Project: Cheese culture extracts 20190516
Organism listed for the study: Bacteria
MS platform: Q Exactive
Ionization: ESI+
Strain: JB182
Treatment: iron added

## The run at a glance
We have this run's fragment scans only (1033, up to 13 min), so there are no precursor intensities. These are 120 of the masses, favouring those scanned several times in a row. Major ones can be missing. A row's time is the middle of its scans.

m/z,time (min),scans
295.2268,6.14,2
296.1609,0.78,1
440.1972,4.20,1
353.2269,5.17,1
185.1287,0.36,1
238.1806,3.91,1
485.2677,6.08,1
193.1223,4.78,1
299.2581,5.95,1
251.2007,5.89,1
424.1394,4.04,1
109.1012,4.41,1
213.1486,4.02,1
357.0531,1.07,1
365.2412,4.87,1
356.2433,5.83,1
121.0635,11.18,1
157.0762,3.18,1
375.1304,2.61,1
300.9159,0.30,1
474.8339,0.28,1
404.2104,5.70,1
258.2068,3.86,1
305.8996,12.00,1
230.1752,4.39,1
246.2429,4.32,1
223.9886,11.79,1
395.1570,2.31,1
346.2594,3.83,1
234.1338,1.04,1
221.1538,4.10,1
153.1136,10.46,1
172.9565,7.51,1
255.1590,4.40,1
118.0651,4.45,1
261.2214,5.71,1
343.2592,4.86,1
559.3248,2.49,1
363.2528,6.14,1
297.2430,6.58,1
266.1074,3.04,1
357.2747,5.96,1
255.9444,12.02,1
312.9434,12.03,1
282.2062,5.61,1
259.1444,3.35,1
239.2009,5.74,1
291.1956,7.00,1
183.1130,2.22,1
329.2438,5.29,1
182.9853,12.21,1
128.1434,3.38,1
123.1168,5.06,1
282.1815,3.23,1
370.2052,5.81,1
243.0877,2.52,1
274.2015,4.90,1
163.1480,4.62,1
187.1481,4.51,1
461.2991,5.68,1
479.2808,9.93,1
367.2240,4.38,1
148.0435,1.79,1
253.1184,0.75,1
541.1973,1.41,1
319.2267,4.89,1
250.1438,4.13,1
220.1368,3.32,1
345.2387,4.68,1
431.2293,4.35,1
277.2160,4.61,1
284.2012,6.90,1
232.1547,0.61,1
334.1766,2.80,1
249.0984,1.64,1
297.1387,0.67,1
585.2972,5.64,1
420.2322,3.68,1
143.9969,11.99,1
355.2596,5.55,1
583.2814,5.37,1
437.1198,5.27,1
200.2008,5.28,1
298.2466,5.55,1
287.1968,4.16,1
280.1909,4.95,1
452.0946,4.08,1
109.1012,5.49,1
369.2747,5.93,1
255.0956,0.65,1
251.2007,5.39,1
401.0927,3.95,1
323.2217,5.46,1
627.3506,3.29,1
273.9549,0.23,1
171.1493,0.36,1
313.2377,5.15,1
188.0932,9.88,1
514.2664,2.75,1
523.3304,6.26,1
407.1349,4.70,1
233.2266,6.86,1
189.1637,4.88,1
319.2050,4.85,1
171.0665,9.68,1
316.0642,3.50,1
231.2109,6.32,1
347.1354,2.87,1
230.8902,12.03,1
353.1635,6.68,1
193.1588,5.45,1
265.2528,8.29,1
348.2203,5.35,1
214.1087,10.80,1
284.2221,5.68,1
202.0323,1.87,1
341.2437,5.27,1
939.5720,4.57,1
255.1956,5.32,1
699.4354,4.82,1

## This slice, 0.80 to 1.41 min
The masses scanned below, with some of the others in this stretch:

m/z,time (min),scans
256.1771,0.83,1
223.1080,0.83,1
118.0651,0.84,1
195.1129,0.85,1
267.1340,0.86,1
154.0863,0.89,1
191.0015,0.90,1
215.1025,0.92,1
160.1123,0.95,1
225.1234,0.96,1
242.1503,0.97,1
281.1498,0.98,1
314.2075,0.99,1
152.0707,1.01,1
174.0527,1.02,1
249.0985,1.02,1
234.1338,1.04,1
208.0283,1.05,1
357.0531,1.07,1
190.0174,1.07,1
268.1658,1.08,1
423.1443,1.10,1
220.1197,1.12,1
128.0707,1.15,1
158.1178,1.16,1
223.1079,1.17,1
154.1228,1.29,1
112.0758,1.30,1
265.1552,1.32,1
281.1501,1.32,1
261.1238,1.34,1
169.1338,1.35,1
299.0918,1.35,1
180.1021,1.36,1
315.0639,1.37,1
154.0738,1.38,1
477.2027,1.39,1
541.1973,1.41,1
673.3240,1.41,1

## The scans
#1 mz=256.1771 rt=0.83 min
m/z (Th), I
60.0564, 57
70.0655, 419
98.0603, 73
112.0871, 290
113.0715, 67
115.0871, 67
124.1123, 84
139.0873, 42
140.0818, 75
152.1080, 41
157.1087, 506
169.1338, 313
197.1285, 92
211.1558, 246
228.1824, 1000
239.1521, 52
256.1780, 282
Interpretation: Best ion formula, uncertain: C11H22N5O2+.
Fragment ions: 70.0655 = C4H8N+ (loss of C7H14N4O2) | 98.0603 = C5H8NO+ (loss of C6H14N4O) | 112.0871 = C5H10N3+ (loss of C6H12N2O2) | 113.0715 = C5H9N2O+ (loss of C6H13N3O) | 115.0871 = C5H11N2O+ (loss of C6H11N3O) | 124.1123 = C8H14N+ (loss of C3H8N4O2) | 139.0873 = C7H11N2O+ (loss of C4H11N3O) | 140.0818 = C6H10N3O+ (loss of C5H12N2O) | 152.1080 = C9H14NO+ (loss of C2H8N4O) | 157.1087 = C6H13N4O+ (loss of C5H9NO) | 169.1338 = C9H17N2O+ (loss of C2H5N3O) | 197.1285 = C10H17N2O2+ (loss of CH5N3) | 211.1558 = C10H19N4O+ (loss of CH3NO) | 228.1824 = C10H22N5O+ (loss of CO) | 256.1780 = C11H22N5O2+ precursor

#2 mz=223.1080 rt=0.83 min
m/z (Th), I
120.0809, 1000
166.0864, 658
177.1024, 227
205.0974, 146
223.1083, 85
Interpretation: Neutral formula C11H14N2O3 ([M+H]+); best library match Glycyl-L-phenylalanine, SMILES NCC(=O)NC(Cc1ccccc1)C(=O)O.
Fragment ions: 120.0809 = C8H10N+ phenylalanine immonium | 166.0864 = C9H12NO2+ (*NC(Cc1ccccc1)C(=O)O) | 177.1024 = C10H13N2O+ (loss of CH2O2) | 205.0974 = C11H13N2O2+ (loss of H2O) | 223.1083 = C11H15N2O3+ precursor

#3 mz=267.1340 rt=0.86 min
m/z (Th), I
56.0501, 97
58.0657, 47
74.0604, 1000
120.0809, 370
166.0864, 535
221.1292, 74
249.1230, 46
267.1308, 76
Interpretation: Putatively H-Thr-Phe-OH (C13H18N2O4, [M+H]+): CC(O)C(N)C(=O)NC(Cc1ccccc1)C(=O)O.
Fragment ions: 56.0501 = C3H6N+ | 58.0657 = C3H8N+ | 74.0604 = C3H8NO+ (loss of C10H11NO3) | 120.0809 = C8H10N+ phenylalanine immonium | 166.0864 = C9H12NO2+ (*NC(Cc1ccccc1)C(=O)O) | 221.1292 = C12H17N2O2+ (loss of CH2O2) | 249.1230 = C13H17N2O3+ (loss of H2O)

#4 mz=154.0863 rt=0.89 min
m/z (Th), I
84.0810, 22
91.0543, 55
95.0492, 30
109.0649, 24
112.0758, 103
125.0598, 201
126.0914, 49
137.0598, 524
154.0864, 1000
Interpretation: Ion formula C8H12NO2+; adduct and structure open.
Fragment ions: 84.0810 = C5H10N+ (loss of C3H2O2) | 91.0543 = C7H7+ (loss of CH5NO2) | 95.0492 = C6H7O+ (loss of C2H5NO) | 109.0649 = C7H9O+ (loss of CH3NO) | 112.0758 = C6H10NO+ (loss of C2H2O) | 125.0598 = C7H9O2+ (loss of CH3N) | 126.0914 = C7H12NO+ (loss of CO) | 137.0598 = C8H9O2+ (loss of NH3) | 154.0864 = C8H12NO2+ precursor

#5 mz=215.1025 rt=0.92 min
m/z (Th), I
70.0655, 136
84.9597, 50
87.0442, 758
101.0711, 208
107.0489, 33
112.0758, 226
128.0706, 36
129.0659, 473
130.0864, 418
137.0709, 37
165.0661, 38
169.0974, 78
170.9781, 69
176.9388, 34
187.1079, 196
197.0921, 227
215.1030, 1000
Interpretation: Likely formula C9H14N2O4 ([M+H]+, ion C9H15N2O4+).
Fragment ions: 70.0655 = C4H8N+ (loss of C5H7NO4) | 87.0442 = C4H7O2+ (loss of C5H8N2O2) | 101.0711 = C4H9N2O+ (loss of C5H6O3) | 107.0489 = C7H7O+ (loss of C2H8N2O3) | 112.0758 = C6H10NO+ (loss of C3H5NO3) | 128.0706 = C6H10NO2+ (loss of C3H5NO2) | 129.0659 = C5H9N2O2+ (loss of C4H6O2) | 130.0864 = C6H12NO2+ (loss of C3H3NO2) | 137.0709 = C7H9N2O+ (loss of C2H6O3) | 165.0661 = C8H9N2O2+ | 169.0974 = C8H13N2O2+ (loss of CH2O2) | 187.1079 = C8H15N2O3+ (loss of CO) | 197.0921 = C9H13N2O3+ (loss of H2O) | 215.1030 = C9H15N2O4+ precursor

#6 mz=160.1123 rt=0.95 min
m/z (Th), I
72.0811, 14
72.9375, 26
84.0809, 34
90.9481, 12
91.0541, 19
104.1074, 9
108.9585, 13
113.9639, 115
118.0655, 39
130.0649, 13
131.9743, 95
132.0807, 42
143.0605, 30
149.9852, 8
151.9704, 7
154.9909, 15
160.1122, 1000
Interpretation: Best ion formula, uncertain: C11H14N+. This spectrum alone may not be enough to confirm it.

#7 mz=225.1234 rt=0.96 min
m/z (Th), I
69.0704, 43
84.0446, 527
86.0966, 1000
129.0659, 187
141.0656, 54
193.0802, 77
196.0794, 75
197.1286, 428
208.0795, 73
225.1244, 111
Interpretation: Ion formula C11H17N2O3+; adduct and structure open. Likely class: Carboxylic acids and derivatives.
Fragment ions: 69.0704 = C5H9+ (loss of C6H8N2O3) | 84.0446 = C4H6NO+ (loss of C7H11NO2) | 86.0966 = C5H12N+ (loss of C6H5NO3) | 129.0659 = C5H9N2O2+ (loss of C6H8O) | 141.0656 = C6H9N2O2+ (loss of C5H8O) | 197.1286 = C10H17N2O2+ (loss of CO) | 225.1244 = C11H17N2O3+ precursor

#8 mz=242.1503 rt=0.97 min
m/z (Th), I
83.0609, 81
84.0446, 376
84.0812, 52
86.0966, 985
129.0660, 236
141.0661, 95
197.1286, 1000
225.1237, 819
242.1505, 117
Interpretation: [M+H]+ of C11H19N3O3; a weak lead is CC(C)CC1NC(=O)C(CCC(N)=O)NC1=O or something close to it.
Fragment ions: 83.0609 = C4H7N2+ (loss of C7H13NO3) | 84.0446 = C4H6NO+ (loss of C7H14N2O2) | 84.0812 = C5H10N+ (loss of C6H10N2O3) | 86.0966 = C5H12N+ (loss of C6H8N2O3) | 129.0660 = C5H9N2O2+ (loss of C6H11NO) | 141.0661 = C6H9N2O2+ (loss of C5H11NO) | 197.1286 = C10H17N2O2+ (loss of CH3NO) | 225.1237 = C11H17N2O3+ (loss of NH3) | 242.1505 = C11H20N3O3+ precursor

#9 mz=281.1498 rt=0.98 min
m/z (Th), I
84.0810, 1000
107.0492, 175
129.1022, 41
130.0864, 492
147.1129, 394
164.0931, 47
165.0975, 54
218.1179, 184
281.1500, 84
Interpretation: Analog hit: a known compound | NCCCCC(NC(=O)Cc1ccccc1)C(=O)O | [M+H]+ | delta +15.9949 | +O. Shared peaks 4, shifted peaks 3. Formula C14H20N2O4, [M+H]+. Likely change: an extra oxygen (hydroxylated or oxidized form). The link is tentative.
Fragment ions: 84.0810 = C5H10N+ (loss of C9H11NO4) | 107.0492 = C7H7O+ (loss of C7H14N2O3) | 129.1022 = C6H13N2O+ (loss of C8H8O3) | 130.0864 = C6H12NO2+ (loss of C8H9NO2) | 147.1129 = C6H15N2O2+ (loss of C8H6O2) | 218.1179 = C13H16NO2+ (loss of CH5NO2) | 281.1500 = C14H21N2O4+ precursor

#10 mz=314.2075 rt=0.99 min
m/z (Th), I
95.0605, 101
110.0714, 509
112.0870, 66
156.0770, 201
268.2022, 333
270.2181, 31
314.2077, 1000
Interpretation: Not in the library, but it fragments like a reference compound (CCCCCC(CC)NC(Cc1cnc[nH]1)C(=O)O) offset by +46.0055 = +CH2O2. 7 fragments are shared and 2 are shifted. Ion C15H28N3O4+, neutral C15H27N3O4.
Fragment ions: 95.0605 = C5H7N2+ | 110.0714 = C5H8N3+ | 112.0870 = C5H10N3+ | 156.0770 = C6H10N3O2+ (loss of C9H18O2) | 268.2022 = C14H26N3O2+ (loss of CH2O2) | 270.2181 = C14H28N3O2+ (loss of CO2) | 314.2077 = C15H28N3O4+ precursor

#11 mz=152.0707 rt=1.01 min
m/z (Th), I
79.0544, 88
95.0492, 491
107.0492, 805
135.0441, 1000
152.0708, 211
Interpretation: Ion formula C8H10NO2+; adduct and structure open.
Fragment ions: 79.0544 = C6H7+ (loss of C2H3NO2) | 95.0492 = C6H7O+ (loss of C2H3NO) | 107.0492 = C7H7O+ (loss of CH3NO) | 135.0441 = C8H7O2+ (loss of NH3) | 152.0708 = C8H10NO2+ precursor

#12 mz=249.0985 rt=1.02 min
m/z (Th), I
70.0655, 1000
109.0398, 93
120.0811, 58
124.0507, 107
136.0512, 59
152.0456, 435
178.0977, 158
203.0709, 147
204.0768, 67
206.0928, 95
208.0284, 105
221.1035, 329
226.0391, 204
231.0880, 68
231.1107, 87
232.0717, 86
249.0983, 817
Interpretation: Ion formula C11H13N4O3+; adduct and structure open. Likely class: Carboxylic acids and derivatives.
Fragment ions: 70.0655 = C4H8N+ (loss of C7H5N3O3) | 109.0398 = C5H5N2O+ (loss of C6H8N2O2) | 120.0811 = C8H10N+ (loss of C3H3N3O3) | 124.0507 = C5H6N3O+ (loss of C6H7NO2) | 136.0512 = C6H6N3O+ (loss of C5H7NO2) | 152.0456 = C6H6N3O2+ (loss of C5H7NO) | 178.0977 = C9H12N3O+ (loss of C2HNO2) | 206.0928 = C10H12N3O2+ (loss of HNCO) | 221.1035 = C10H13N4O2+ (loss of CO) | 231.0880 = C11H11N4O2+ (loss of H2O) | 232.0717 = C11H10N3O3+ (loss of NH3) | 249.0983 = C11H13N4O3+ precursor

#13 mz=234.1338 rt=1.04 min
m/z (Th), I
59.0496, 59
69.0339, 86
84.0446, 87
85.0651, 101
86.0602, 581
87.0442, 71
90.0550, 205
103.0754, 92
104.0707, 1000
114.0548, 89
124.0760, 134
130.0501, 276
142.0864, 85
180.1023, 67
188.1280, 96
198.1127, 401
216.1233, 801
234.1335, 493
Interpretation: Level 3: C10H19NO5 | [M+H]+ | Hopantenic acid or isomer | CC(C)(CO)C(O)C(=O)NCCCC(=O)O.
Fragment ions: 59.0496 = C3H7O+ (loss of C7H13NO4) | 69.0339 = C4H5O+ (loss of C6H15NO4) | 84.0446 = C4H6NO+ (loss of C6H14O4) | 85.0651 = C5H9O+ (loss of C5H11NO4) | 86.0602 = C4H8NO+ (loss of C6H12O4) | 87.0442 = C4H7O2+ (loss of C6H13NO3) | 103.0754 = C5H11O2+ (loss of C5H9NO3) | 104.0707 = C4H10NO2+ (loss of C6H10O3) | 130.0501 = C5H8NO3+ (loss of C5H12O2) | 180.1023 = C10H14NO2+ (loss of 3 H2O) | 198.1127 = C10H16NO3+ (loss of 2 H2O) | 216.1233 = C10H18NO4+ (loss of H2O) | 234.1335 = C10H20NO5+ precursor

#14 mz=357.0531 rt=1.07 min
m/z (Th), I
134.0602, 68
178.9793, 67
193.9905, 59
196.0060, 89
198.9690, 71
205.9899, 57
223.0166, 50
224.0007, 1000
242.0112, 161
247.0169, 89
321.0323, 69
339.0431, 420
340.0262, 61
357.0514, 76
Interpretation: Mass differences fit H2O to 339.0431. No confident formula. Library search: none.

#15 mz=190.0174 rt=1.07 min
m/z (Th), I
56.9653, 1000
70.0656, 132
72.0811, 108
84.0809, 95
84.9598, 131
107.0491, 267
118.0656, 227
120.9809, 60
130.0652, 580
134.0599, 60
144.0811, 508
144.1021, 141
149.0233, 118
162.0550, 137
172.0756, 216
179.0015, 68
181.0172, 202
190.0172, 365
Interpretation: Fragments with one fitting formula: 70.0656 C4H8N+. No confident formula. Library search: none.

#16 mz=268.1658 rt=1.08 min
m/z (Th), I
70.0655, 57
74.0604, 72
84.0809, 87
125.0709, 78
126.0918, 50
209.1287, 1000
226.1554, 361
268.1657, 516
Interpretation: Likely formula C13H21N3O3 ([M+H]+, ion C13H22N3O3+).
Ranked candidates for C13H21N3O3 [M+H]+: CC(=O)NCCCCC1NC(=O)C2CCCN2C1=O (in silico), p=0.21 | something else, p=0.79
Fragment ions: 70.0655 = C4H8N+ (loss of C9H14N2O3) | 74.0604 = C3H8NO+ (loss of C10H14N2O2) | 84.0809 = C5H10N+ (loss of C8H12N2O3) | 125.0709 = C6H9N2O+ (loss of C7H13NO2) | 126.0918 = C7H12NO+ (loss of C6H10N2O2) | 209.1287 = C11H17N2O2+ (loss of C2H5NO) | 226.1554 = C11H20N3O2+ (loss of C2H2O) | 268.1657 = C13H22N3O3+ precursor

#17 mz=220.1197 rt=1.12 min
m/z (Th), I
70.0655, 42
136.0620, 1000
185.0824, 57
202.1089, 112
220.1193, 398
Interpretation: Ion formula C10H14N5O+; adduct and structure open. Likely class: Imidazopyrimidines.
Fragment ions: 70.0655 = C4H8N+ (loss of C6H6N4O) | 136.0620 = C5H6N5+ (loss of C5H8O) | 185.0824 = C10H9N4+ (loss of H2O + NH3) | 202.1089 = C10H12N5+ (loss of H2O) | 220.1193 = C10H14N5O+ precursor

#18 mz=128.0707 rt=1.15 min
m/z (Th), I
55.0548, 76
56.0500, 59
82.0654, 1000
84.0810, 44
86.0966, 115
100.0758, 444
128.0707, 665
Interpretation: Ion formula C6H10NO2+; adduct and structure open.
Fragment ions: 55.0548 = C4H7+ (loss of C2H3NO2) | 56.0500 = C3H6N+ (loss of C3H4O2) | 82.0654 = C5H8N+ (loss of CH2O2) | 84.0810 = C5H10N+ (loss of CO2) | 100.0758 = C5H10NO+ (loss of CO) | 128.0707 = C6H10NO2+ precursor

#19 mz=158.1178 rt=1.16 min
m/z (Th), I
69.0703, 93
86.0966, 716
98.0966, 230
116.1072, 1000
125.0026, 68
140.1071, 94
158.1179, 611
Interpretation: Ion formula C8H16NO2+; adduct and structure open.
Fragment ions: 69.0703 = C5H9+ (loss of C3H7NO2) | 86.0966 = C5H12N+ (loss of C3H4O2) | 98.0966 = C6H12N+ (loss of C2H4O2) | 116.1072 = C6H14NO+ (loss of C2H2O) | 140.1071 = C8H14NO+ (loss of H2O) | 158.1179 = C8H16NO2+ precursor

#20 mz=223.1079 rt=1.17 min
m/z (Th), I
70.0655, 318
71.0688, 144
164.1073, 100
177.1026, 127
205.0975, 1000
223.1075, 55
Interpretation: Likely formula C11H14N2O3 ([M+H]+, ion C11H15N2O3+).
Ranked candidates for C11H14N2O3 [M+H]+: O=Cc1ccc(CO)n1C(=O)C1CCCN1, p=0.08 | Glycyl-phenylalanine, NCC(=O)NC(Cc1ccccc1)C(=O)O, p=0.07 | something else, p=0.85
Fragment ions: 70.0655 = C4H8N+ (loss of C7H7NO3) | 164.1073 = C10H14NO+ (loss of CHNO2) | 177.1026 = C10H13N2O+ (loss of CH2O2) | 205.0975 = C11H13N2O2+ (loss of H2O) | 223.1075 = C11H15N2O3+ precursor

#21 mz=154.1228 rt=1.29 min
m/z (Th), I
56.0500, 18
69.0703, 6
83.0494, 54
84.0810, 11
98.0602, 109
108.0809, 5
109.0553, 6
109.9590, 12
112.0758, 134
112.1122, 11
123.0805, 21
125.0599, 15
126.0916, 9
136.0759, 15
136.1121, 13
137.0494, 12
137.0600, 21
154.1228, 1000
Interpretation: Ion formula C9H16NO+; adduct and structure open.
Fragment ions: 56.0500 = C3H6N+ (loss of C6H10O) | 69.0703 = C5H9+ (loss of C4H7NO) | 83.0494 = C5H7O+ (loss of C4H9N) | 84.0810 = C5H10N+ (loss of C4H6O) | 98.0602 = C5H8NO+ (loss of C4H8) | 108.0809 = C7H10N+ (loss of C2H6O) | 112.0758 = C6H10NO+ (loss of C3H6) | 112.1122 = C7H14N+ (loss of C2H2O) | 123.0805 = C8H11O+ (loss of CH5N) | 126.0916 = C7H12NO+ (loss of C2H4) | 136.1121 = C9H14N+ (loss of H2O) | 154.1228 = C9H16NO+ precursor

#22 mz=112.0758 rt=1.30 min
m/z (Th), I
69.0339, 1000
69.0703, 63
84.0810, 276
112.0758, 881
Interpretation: Ion formula C6H10NO+; adduct and structure open. Likely class: Pyrrolidines.
Fragment ions: 69.0339 = C4H5O+ (loss of C2H5N) | 69.0703 = C5H9+ (loss of HNCO) | 84.0810 = C5H10N+ (loss of CO) | 112.0758 = C6H10NO+ precursor

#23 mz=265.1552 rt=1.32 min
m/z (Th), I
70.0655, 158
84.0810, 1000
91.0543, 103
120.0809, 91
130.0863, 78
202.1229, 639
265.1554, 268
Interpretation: Likely formula C14H20N2O3 ([M+H]+, ion C14H21N2O3+).
Ranked candidates for C14H20N2O3 [M+H]+: 2-amino-6-[(2-phenylacetyl)amino]hexanoic acid, NC(CCCCNC(=O)Cc1ccccc1)C(=O)O (in silico), p=0.21 | something else, p=0.79
Fragment ions: 70.0655 = C4H8N+ (loss of C10H13NO3) | 84.0810 = C5H10N+ (loss of C9H11NO3) | 91.0543 = C7H7+ (loss of C7H14N2O3) | 120.0809 = C8H10N+ (loss of C6H11NO3) | 130.0863 = C6H12NO2+ (loss of C8H9NO) | 202.1229 = C13H16NO+ (loss of CH5NO2) | 265.1554 = C14H21N2O3+ precursor

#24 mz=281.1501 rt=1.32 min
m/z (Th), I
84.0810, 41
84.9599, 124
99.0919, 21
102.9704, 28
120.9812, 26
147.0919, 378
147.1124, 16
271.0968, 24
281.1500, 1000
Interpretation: Best ion formula, uncertain: C14H21N2O4+. Another ion of the same compound would help confirm this.
Fragment ions: 84.0810 = C5H10N+ (loss of C9H11NO4) | 99.0919 = C5H11N2+ (loss of C9H10O4) | 147.0919 = C9H11N2+ (loss of C5H10O4) | 147.1124 = C6H15N2O2+ (loss of C8H6O2) | 281.1500 = C14H21N2O4+ precursor

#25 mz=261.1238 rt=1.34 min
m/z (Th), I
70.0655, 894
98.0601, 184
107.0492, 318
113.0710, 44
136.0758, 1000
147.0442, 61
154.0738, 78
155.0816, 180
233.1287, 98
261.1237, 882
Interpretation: [M+H]+, C14H16N2O3, O=C1C(Cc2ccc(O)cc2)N=C(O)C2CCCN12, cyclo(tyrosyl-prolyl) [level 2].
Fragment ions: 70.0655 = C4H8N+ pyrrolinium (proline/pyrrolidine immonium) | 98.0601 = C5H8NO+ (loss of C9H9NO2) | 107.0492 = C7H7O+ hydroxybenzyl | 113.0710 = C5H9N2O+ (loss of C9H8O2) | 136.0758 = C8H10NO+ tyrosine immonium | 147.0442 = C9H7O2+ (loss of C5H10N2O) | 155.0816 = C7H11N2O2+ (*C1N=C(O)C2CCCN2C1=O) | 233.1287 = C13H17N2O2+ (loss of CO) | 261.1237 = C14H17N2O3+ precursor

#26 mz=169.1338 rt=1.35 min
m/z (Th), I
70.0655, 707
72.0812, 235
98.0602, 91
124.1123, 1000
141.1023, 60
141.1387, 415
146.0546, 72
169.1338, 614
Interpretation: Ion formula C9H17N2O+; adduct and structure open.
Fragment ions: 70.0655 = C4H8N+ (loss of C5H9NO) | 72.0812 = C4H10N+ (loss of C5H7NO) | 98.0602 = C5H8NO+ (loss of C4H9N) | 124.1123 = C8H14N+ (loss of CH3NO) | 141.1023 = C7H13N2O+ (loss of C2H4) | 141.1387 = C8H17N2+ (loss of CO) | 169.1338 = C9H17N2O+ precursor

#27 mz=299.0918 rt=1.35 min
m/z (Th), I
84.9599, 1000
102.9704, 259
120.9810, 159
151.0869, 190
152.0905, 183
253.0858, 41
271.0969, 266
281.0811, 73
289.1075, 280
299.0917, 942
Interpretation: Likely calcium adduct ion: CaC11H19N2O5+.

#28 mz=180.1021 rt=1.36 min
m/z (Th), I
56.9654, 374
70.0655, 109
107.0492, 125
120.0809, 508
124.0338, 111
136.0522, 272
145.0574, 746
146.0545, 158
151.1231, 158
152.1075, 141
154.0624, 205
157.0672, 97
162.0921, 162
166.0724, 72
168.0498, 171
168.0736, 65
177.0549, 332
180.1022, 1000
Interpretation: Likely formula C10H13NO2 ([M+H]+, ion C10H14NO2+).

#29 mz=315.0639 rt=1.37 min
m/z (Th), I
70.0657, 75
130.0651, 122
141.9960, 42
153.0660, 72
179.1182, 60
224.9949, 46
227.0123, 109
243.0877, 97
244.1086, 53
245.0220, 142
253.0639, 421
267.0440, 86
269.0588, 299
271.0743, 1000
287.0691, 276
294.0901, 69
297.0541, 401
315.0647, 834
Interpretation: Mass differences fit H2O to 297.0541, CO to 287.0691, CO2 to 271.0743, CH2O2 to 269.0588. Fragments with one fitting formula: 153.0660 C7H9N2O2+, 130.0651 C9H8N+, 70.0657 C4H8N+. Tentative formulas, best first: C12H15N2O6S+ 0.26. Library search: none.

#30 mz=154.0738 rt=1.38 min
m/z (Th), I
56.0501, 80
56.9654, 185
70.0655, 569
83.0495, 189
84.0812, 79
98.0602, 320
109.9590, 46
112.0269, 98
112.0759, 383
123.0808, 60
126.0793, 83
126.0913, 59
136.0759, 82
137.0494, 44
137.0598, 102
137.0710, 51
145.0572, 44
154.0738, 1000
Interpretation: Mass differences fit CO to 126.0793, C3H6 to 112.0269. Fragments with one fitting formula: 137.0710 C7H9N2O+, 112.0759 C6H10NO+, 98.0602 C5H8NO+, 84.0812 C5H10N+, 83.0495 C5H7O+. No confident formula. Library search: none.

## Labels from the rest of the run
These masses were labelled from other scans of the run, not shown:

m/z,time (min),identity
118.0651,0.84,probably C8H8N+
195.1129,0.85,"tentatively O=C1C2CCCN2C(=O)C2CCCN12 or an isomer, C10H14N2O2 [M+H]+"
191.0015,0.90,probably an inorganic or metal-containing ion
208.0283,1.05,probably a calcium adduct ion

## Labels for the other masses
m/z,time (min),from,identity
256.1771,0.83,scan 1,tentatively C11H22N5O2+
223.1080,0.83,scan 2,"putatively Glycyl-L-phenylalanine, C11H14N2O3 [M+H]+"
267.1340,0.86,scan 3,"putatively H-Thr-Phe-OH, C13H18N2O4 [M+H]+"
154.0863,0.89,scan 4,C8H12NO2+
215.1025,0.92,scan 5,probably C9H14N2O4 [M+H]+
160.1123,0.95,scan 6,tentatively C11H14N+
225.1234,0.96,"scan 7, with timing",probably [M+H-NH3]+ of the molecule that gives 242.1503 (tentatively CC(C)CC1NC(=O)C(CCC(N)=O)NC1=O or an isomer)
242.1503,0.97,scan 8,"tentatively CC(C)CC1NC(=O)C(CCC(N)=O)NC1=O or an isomer, C11H19N3O3 [M+H]+"
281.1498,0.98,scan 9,probably C14H20N2O4 [M+H]+
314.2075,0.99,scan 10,C15H28N3O4+
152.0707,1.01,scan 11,C8H10NO2+
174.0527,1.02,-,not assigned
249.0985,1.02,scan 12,C11H13N4O3+
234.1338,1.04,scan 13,"tentatively Hopantenic acid or an isomer, C10H19NO5 [M+H]+"
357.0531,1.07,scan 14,not assigned
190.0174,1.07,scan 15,not assigned
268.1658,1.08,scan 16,probably C13H21N3O3 [M+H]+
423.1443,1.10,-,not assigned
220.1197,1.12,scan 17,C10H14N5O+
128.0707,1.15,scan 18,C6H10NO2+
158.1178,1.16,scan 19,C8H16NO2+
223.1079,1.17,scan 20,probably C11H14N2O3 [M+H]+
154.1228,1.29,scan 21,C9H16NO+
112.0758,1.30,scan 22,C6H10NO+
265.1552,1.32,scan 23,probably C14H20N2O3 [M+H]+
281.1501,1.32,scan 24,tentatively C14H21N2O4+
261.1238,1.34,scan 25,"putatively cyclo(tyrosyl-prolyl), C14H16N2O3 [M+H]+"
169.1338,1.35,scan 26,C9H17N2O+
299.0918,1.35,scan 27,probably a calcium adduct ion
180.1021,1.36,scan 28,probably C10H13NO2 [M+H]+
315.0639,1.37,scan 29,not assigned
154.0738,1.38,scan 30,not assigned
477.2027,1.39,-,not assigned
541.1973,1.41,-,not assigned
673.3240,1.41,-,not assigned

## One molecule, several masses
- At 0.97 min, 2 masses probably come from one molecule, tentatively CC(C)CC1NC(=O)C(CCC(N)=O)NC1=O or an isomer (C11H19N3O3): 242.1503 [M+H]+ and 225.1234 [M+H-NH3]+.